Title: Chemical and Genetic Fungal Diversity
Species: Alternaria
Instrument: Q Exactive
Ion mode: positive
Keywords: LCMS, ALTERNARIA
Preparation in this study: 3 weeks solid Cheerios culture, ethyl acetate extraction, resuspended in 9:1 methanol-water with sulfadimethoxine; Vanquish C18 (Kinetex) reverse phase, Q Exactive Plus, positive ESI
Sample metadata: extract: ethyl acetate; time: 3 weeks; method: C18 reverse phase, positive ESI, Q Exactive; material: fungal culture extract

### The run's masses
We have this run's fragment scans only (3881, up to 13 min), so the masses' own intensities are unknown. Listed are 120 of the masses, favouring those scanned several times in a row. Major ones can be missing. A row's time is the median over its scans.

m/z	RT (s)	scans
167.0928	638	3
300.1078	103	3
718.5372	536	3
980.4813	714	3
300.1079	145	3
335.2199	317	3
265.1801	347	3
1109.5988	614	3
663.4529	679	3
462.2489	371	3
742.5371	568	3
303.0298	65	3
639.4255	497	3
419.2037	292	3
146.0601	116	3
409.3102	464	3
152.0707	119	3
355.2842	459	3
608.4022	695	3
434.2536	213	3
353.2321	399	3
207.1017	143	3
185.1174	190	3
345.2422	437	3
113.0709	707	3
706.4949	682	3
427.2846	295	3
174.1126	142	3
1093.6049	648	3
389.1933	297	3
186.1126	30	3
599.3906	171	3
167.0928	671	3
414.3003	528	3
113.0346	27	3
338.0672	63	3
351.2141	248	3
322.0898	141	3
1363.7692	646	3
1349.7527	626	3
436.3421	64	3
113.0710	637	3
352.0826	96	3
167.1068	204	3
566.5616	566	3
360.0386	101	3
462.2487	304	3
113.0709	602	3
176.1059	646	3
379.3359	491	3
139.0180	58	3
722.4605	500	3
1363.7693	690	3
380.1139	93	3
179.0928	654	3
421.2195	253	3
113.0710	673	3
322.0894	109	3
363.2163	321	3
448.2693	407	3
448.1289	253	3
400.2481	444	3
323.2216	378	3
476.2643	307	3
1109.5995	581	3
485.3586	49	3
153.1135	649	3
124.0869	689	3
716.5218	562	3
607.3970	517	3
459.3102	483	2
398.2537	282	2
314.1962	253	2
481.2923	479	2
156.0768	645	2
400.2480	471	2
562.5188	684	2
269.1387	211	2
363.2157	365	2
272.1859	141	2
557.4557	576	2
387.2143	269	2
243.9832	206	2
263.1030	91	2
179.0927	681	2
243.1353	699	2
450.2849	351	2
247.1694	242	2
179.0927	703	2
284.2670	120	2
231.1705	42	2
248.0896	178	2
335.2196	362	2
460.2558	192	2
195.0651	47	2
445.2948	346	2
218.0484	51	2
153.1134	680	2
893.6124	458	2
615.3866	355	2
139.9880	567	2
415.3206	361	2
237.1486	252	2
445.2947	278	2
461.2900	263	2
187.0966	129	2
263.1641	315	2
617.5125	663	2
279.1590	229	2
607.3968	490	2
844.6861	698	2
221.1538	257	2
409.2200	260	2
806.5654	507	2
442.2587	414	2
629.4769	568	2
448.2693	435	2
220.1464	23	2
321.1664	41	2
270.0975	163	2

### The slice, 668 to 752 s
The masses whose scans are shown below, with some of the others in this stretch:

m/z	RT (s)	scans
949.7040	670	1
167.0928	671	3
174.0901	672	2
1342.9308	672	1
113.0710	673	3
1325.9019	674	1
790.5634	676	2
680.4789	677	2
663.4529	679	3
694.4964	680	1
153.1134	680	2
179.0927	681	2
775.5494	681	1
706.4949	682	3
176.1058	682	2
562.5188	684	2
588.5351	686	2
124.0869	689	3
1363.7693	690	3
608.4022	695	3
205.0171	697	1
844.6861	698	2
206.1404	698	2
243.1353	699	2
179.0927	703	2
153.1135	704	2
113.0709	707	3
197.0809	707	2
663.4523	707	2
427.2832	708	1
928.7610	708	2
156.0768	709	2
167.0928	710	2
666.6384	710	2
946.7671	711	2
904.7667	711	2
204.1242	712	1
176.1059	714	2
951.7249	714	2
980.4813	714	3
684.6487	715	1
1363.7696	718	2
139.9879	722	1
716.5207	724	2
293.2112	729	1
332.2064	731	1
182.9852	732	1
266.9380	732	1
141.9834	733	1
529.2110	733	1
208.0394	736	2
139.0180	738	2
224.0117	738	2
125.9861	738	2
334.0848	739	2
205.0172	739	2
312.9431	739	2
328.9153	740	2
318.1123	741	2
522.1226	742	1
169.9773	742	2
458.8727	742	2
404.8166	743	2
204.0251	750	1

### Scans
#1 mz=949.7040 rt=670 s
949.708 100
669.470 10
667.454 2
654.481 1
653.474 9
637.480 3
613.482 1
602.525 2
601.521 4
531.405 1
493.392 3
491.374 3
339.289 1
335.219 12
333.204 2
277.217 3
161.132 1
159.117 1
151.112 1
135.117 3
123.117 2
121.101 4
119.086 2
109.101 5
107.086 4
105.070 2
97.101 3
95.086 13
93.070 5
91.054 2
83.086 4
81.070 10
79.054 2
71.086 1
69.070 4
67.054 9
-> Small ions: 161.132 C12H17+, 159.117 C12H15+, 151.112 C10H15O+, 135.117 C10H15+, 123.117 C9H15+, 119.086 C9H11+, 109.101 C8H13+, 107.086 C8H11+, 105.070 C8H9+, 97.101 C7H13+, 95.086 C7H11+, 93.070 C7H9+, 91.054 C7H7+, 83.086 C6H11+, 81.070 C6H9+, 79.054 C6H7+, 71.086 C5H11+, 69.070 C5H9+, 67.054 C5H7+. Formula: undetermined. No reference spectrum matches.

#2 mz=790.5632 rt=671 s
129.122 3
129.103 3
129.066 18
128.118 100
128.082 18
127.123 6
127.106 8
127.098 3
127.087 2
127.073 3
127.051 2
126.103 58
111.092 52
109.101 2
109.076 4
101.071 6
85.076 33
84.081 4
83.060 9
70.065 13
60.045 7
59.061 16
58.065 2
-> Small ions: 129.066 C5H9N2O2+, 128.118 C6H14N3+, 128.082 C5H10N3O+, 127.123 C7H15N2+, 126.103 C6H12N3+, 111.092 C6H11N2+, 101.071 C4H9N2O+, 85.076 C4H9N2+, 83.060 C4H7N2+, 70.065 C4H8N+, 60.045 C2H6NO+, 59.061 C2H7N2+. Formula: undetermined. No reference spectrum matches.

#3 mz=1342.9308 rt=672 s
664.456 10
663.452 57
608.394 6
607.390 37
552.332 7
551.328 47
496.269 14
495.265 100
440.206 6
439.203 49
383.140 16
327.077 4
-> Tentative composition C84H130NO8P2+. This ion alone may not settle the call.

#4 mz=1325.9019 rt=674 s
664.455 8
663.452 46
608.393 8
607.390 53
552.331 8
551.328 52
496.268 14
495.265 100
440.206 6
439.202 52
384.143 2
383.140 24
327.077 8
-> Likely Tris(2,4-di-tert-butylphenyl)phosphate, CC(C)(C)c1ccc(OP(=O)(Oc2ccc(C(C)(C)C)cc2C(C)(C)C)Oc2ccc(C(C)(C)C)cc2C(C)(C)C)c(C(C)(C)C)c1 (C42H63O4P, [2M+H]+). Likely class: Organic phosphoric acids and derivatives. This ion alone may not settle the call.
Peak assignments: 327.077 = C18H16O4P+

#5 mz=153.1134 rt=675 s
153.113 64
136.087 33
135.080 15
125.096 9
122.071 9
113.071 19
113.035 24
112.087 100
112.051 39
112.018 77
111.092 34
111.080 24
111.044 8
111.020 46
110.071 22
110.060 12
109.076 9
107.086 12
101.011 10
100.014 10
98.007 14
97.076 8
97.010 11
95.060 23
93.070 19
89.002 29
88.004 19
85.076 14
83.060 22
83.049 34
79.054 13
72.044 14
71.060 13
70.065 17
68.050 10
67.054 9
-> Composition C7H13N4+; not identified further.

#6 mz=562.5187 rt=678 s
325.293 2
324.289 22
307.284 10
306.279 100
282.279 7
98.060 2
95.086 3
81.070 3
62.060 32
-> Ion C36H68NO3+, likely [M+H]+ of C36H67NO3; structure open.
Peak assignments: 324.289 = C20H38NO2+; 306.279 = C20H36NO+; 282.279 = C18H36NO+; 62.060 = C2H8NO+
Candidates for C36H67NO3 [M+H]+, with the chance of each: CCCCCC=CCC=CCCCCCCCC(=O)NCCOC(=O)CCCCCCCCCCCCCCC (in silico) 0.15; N-hexadecanoyl-N-(2-hydroxyethyl)octadeca-9,12-dienamide, CCCCCC=CCC=CCCCCCCCC(=O)N(CCO)C(=O)CCCCCCCCCCCCCCC 0.07; 2-(hexadecanoylamino)ethyl (9Z,12Z)-octadeca-9,12-dienoate, CCCCCC=CCC=CCCCCCCCC(=O)OCCNC(=O)CCCCCCCCCCCCCCC 0.06; none of these 0.72

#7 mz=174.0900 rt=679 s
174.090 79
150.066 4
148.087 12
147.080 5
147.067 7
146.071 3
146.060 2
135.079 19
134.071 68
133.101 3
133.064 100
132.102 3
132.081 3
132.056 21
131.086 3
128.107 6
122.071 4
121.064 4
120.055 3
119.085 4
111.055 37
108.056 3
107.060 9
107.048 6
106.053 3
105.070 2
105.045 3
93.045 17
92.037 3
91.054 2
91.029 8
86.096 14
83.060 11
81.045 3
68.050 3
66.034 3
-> Small ions: 147.067 C7H7N4+, 134.071 C7H8N3+, 132.056 C7H6N3+, 107.060 C6H7N2+, 86.096 C5H12N+. Formula: undetermined. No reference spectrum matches.

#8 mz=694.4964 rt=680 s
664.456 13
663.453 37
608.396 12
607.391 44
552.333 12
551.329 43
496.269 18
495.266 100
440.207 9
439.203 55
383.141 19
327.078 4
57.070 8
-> Neutral losses: CH5N to 663.453. Small ions: 57.070 C4H9+. Formula candidates: C43H69NO4P+ 0.23. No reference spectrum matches.

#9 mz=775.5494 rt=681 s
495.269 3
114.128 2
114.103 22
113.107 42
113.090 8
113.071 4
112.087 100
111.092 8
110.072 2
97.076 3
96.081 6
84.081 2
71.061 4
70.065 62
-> Small ions: 114.103 C5H12N3+, 113.107 C6H13N2+, 112.087 C5H10N3+, 111.092 C6H11N2+, 96.081 C6H10N+, 70.065 C4H8N+. Possible markers: 70.065 (proline immonium). Formula: undetermined. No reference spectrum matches.

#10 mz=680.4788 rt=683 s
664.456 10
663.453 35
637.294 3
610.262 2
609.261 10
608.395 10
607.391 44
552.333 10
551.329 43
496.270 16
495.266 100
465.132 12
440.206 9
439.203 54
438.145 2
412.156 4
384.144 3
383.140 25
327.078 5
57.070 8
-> Elutes with scan 4, and together they fit one molecule, C42H63O4P, as [2M+H]+ there and [M+NH4]+ here. Likely Tris(2,4-di-tert-butylphenyl)phosphate, CC(C)(C)c1ccc(OP(=O)(Oc2ccc(C(C)(C)C)cc2C(C)(C)C)Oc2ccc(C(C)(C)C)cc2C(C)(C)C)c(C(C)(C)C)c1 (C42H63O4P, [M+NH4]+).
Peak assignments: 663.453 = C42H64O4P+ (loss of NH3); 607.391 = C38H56O4P+ (loss of C4H11N); 551.329 = C34H48O4P+; 495.266 = C30H40O4P+; 439.203 = C26H32O4P+; 383.140 = C22H24O4P+; 327.078 = C18H16O4P+; 57.070 = C4H9+ from *C(C)(C)C
Candidates for C42H63O4P [M+NH4]+, with the chance of each: Tris(2,4-di-tert-butylphenyl)phosphate, CC(C)(C)c1ccc(OP(=O)(Oc2ccc(C(C)(C)C)cc2C(C)(C)C)Oc2ccc(C(C)(C)C)cc2C(C)(C)C)c(C(C)(C)C)c1 0.86; none of these 0.14

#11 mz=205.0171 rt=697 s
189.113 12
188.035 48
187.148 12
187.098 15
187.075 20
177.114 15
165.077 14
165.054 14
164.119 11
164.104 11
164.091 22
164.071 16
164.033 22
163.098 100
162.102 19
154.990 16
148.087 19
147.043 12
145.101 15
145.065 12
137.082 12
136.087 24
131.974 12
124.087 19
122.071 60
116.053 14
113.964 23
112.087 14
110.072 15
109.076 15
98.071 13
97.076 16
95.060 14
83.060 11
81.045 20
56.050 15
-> Formula: undetermined. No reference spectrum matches.

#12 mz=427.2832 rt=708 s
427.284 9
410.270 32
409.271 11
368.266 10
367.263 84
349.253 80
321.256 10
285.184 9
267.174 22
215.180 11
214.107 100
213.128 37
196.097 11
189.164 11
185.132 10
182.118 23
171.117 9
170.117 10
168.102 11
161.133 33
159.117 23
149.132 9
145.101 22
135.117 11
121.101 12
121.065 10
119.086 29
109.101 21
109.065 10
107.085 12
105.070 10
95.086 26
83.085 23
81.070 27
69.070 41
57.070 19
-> Composition C27H39O4+; not identified further.
Peak assignments: 427.284 = C27H39O4+ precursor; 367.263 = C25H35O2+ (loss of C2H4O2); 349.253 = C25H33O+ (loss of C2H6O3); 267.174 = C19H23O+; 215.180 = C16H23+; 213.128 = C15H17O+; 189.164 = C14H21+; 185.132 = C14H17+; 171.117 = C13H15+; 161.133 = C12H17+; 159.117 = C12H15+; 149.132 = C11H17+; 145.101 = C11H13+; 135.117 = C10H15+; 121.065 = C8H9O+; 119.086 = C9H11+; 109.101 = C8H13+; 109.065 = C7H9O+; 107.085 = C8H11+; 105.070 = C8H9+; 95.086 = C7H11+; 83.085 = C6H11+; 81.070 = C6H9+; 69.070 = C5H9+; 57.070 = C4H9+

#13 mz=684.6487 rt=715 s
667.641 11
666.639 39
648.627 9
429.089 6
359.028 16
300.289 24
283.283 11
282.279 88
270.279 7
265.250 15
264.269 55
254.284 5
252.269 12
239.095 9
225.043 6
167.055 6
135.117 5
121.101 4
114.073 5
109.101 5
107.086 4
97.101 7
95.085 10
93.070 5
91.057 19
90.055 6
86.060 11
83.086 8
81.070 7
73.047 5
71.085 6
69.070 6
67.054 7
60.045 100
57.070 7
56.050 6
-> Ion C42H86NO5+, likely [M+H]+ of C42H85NO5; structure open.
Peak assignments: 666.639 = C42H84NO4+ (loss of H2O); 648.627 = C42H82NO3+ (loss of 2 H2O); 300.289 = C18H38NO2+; 282.279 = C18H36NO+; 270.279 = C17H36NO+; 264.269 = C18H34N+; 254.284 = C17H36N+; 252.269 = C17H34N+; 135.117 = C10H15+; 109.101 = C8H13+; 107.086 = C8H11+; 97.101 = C7H13+; 95.085 = C7H11+; 93.070 = C7H9+; 90.055 = C3H8NO2+; 86.060 = C4H8NO+; 83.086 = C6H11+; 81.070 = C6H9+; 71.085 = C5H11+; 69.070 = C5H9+; 67.054 = C5H7+; 60.045 = C2H6NO+; 57.070 = C4H9+; 56.050 = C3H6N+

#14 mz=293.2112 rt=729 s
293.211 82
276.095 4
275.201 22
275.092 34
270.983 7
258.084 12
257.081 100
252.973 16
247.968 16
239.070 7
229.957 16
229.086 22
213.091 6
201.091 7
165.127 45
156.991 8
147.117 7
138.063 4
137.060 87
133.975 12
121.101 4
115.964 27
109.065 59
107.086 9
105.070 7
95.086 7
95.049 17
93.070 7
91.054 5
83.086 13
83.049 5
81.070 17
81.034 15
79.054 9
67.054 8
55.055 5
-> Tentative composition C18H29O3+.
Peak assignments: 293.211 = C18H29O3+ precursor; 275.201 = C18H27O2+ (loss of H2O); 165.127 = C11H17O+; 147.117 = C11H15+; 137.060 = C8H9O2+; 109.065 = C7H9O+; 107.086 = C8H11+; 105.070 = C8H9+; 95.086 = C7H11+; 95.049 = C6H7O+; 93.070 = C7H9+; 91.054 = C7H7+; 83.086 = C6H11+; 83.049 = C5H7O+; 81.070 = C6H9+; 81.034 = C5H5O+; 79.054 = C6H7+; 67.054 = C5H7+; 55.055 = C4H7+

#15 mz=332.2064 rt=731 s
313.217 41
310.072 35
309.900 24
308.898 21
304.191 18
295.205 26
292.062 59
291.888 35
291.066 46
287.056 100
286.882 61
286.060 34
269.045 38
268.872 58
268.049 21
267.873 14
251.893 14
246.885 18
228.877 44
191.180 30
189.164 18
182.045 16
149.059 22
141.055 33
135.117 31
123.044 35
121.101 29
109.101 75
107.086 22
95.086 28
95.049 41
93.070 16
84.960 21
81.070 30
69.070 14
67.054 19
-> Tentative composition C16H30NO6+. A better scan would help confirm this.

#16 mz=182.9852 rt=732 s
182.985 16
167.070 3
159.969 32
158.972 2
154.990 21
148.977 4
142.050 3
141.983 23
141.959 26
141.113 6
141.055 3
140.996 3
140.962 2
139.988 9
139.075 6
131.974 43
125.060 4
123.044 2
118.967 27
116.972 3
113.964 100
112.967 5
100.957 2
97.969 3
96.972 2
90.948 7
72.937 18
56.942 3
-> Likely inorganic or metal-containing ion.

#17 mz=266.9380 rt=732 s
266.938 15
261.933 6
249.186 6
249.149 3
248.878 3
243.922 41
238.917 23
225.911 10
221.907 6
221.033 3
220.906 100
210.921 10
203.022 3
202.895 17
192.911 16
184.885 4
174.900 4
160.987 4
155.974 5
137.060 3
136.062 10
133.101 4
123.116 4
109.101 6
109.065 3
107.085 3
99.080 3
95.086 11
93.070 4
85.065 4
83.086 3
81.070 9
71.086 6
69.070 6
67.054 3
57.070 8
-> Likely inorganic or metal-containing ion.

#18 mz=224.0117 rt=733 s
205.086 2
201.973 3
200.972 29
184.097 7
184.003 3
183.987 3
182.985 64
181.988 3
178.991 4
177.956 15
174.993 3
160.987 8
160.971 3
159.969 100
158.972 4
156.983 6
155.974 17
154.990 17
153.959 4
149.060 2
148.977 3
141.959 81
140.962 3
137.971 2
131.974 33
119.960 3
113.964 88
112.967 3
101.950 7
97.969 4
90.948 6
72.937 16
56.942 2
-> Likely inorganic or metal-containing ion.

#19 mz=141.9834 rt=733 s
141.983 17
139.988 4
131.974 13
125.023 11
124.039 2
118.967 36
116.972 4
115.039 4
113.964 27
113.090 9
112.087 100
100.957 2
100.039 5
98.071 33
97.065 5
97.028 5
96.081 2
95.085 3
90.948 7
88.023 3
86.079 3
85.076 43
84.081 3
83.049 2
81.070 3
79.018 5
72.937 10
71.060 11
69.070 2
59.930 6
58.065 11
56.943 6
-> Likely inorganic or metal-containing ion. A better scan would help confirm this.

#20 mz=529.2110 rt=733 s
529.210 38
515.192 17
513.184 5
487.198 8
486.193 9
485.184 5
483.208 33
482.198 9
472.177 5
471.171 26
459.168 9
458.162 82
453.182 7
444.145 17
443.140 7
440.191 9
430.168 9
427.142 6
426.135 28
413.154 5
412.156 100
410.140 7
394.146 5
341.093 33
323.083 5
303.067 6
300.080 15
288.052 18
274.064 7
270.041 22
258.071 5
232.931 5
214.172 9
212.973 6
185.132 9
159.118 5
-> Formula candidates: C26H33N4O6S+ 0.14. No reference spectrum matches.

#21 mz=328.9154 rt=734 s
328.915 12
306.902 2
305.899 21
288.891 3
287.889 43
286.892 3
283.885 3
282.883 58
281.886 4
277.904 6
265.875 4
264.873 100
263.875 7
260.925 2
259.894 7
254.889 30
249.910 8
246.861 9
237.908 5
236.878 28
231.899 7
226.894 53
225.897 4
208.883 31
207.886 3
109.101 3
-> Likely inorganic or metal-containing ion.

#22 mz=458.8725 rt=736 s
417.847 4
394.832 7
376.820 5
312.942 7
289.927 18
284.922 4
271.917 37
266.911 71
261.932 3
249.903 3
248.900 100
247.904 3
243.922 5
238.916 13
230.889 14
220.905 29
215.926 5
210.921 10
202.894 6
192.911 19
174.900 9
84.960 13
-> Likely inorganic or metal-containing ion.

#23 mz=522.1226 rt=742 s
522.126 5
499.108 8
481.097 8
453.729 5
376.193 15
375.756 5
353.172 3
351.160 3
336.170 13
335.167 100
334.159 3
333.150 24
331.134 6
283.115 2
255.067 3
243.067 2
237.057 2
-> Formula candidates: C22H29NNaO8S2+ 0.08. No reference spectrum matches.

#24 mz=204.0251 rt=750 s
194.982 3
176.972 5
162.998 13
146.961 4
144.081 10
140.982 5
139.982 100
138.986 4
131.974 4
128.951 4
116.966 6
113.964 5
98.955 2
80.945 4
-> Likely inorganic or metal-containing ion.

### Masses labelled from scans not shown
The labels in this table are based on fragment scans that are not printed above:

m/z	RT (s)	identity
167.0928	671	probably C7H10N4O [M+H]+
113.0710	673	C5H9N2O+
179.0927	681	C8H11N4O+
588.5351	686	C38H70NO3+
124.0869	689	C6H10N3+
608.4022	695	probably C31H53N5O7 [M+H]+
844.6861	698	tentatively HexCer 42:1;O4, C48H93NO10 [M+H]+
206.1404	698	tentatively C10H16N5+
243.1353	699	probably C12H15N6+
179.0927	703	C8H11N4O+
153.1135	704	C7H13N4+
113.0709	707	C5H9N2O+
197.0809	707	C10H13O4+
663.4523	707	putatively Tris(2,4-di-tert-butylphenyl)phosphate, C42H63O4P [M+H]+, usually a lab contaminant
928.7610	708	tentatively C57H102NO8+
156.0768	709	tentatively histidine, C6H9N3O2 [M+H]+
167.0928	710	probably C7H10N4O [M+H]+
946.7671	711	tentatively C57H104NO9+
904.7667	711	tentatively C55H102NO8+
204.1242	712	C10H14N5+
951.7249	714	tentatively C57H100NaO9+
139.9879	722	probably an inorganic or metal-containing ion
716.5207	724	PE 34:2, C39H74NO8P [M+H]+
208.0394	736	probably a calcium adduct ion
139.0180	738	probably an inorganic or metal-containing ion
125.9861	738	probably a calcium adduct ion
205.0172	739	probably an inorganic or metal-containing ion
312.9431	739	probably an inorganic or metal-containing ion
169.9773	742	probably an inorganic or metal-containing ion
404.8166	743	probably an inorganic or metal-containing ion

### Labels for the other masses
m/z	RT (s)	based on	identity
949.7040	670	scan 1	unknown
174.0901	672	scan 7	unknown
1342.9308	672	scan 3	tentatively C84H130NO8P2+
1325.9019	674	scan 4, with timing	probably [2M+H]+ of the molecule that gives 680.4789 (likely Tris(2,4-di-tert-butylphenyl)phosphate), usually a lab contaminant
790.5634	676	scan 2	unknown
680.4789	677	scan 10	likely Tris(2,4-di-tert-butylphenyl)phosphate, C42H63O4P [M+NH4]+, usually a lab contaminant
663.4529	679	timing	probably [M+H]+ of the molecule that gives 680.4789 (likely Tris(2,4-di-tert-butylphenyl)phosphate), usually a lab contaminant
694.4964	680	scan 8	unknown
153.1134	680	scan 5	probably C7H13N4+
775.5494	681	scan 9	unknown
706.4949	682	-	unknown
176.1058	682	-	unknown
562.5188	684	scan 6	probably C36H67NO3 [M+H]+
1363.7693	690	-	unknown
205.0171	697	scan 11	unknown
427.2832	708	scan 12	C27H39O4+
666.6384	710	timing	probably [M+H-H2O]+ of the molecule that gives 684.6487 (C42H85NO5)
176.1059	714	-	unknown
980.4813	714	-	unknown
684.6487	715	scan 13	probably C42H85NO5 [M+H]+
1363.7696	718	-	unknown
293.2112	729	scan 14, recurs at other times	tentatively C18H29O3+ (perhaps background, or a peak's tail)
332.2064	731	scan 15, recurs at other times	tentatively C16H30NO6+ (perhaps background, or a peak's tail)
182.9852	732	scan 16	probably an inorganic or metal-containing ion
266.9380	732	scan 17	probably an inorganic or metal-containing ion
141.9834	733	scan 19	probably an inorganic or metal-containing ion
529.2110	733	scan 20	unknown
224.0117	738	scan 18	probably an inorganic or metal-containing ion
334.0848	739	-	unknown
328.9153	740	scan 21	probably an inorganic or metal-containing ion
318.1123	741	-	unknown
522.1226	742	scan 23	unknown
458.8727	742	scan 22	probably an inorganic or metal-containing ion
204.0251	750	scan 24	probably an inorganic or metal-containing ion

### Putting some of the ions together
- At 677 s, 3 masses probably come from one molecule, likely Tris(2,4-di-tert-butylphenyl)phosphate (C42H63O4P), usually a lab contaminant: 680.4789 [M+NH4]+, 663.4529 [M+H]+ and 1325.9019 [2M+H]+.
- At 715 s, 2 masses probably come from one molecule, C42H85NO5: 684.6487 [M+H]+ and 666.6384 [M+H-H2O]+.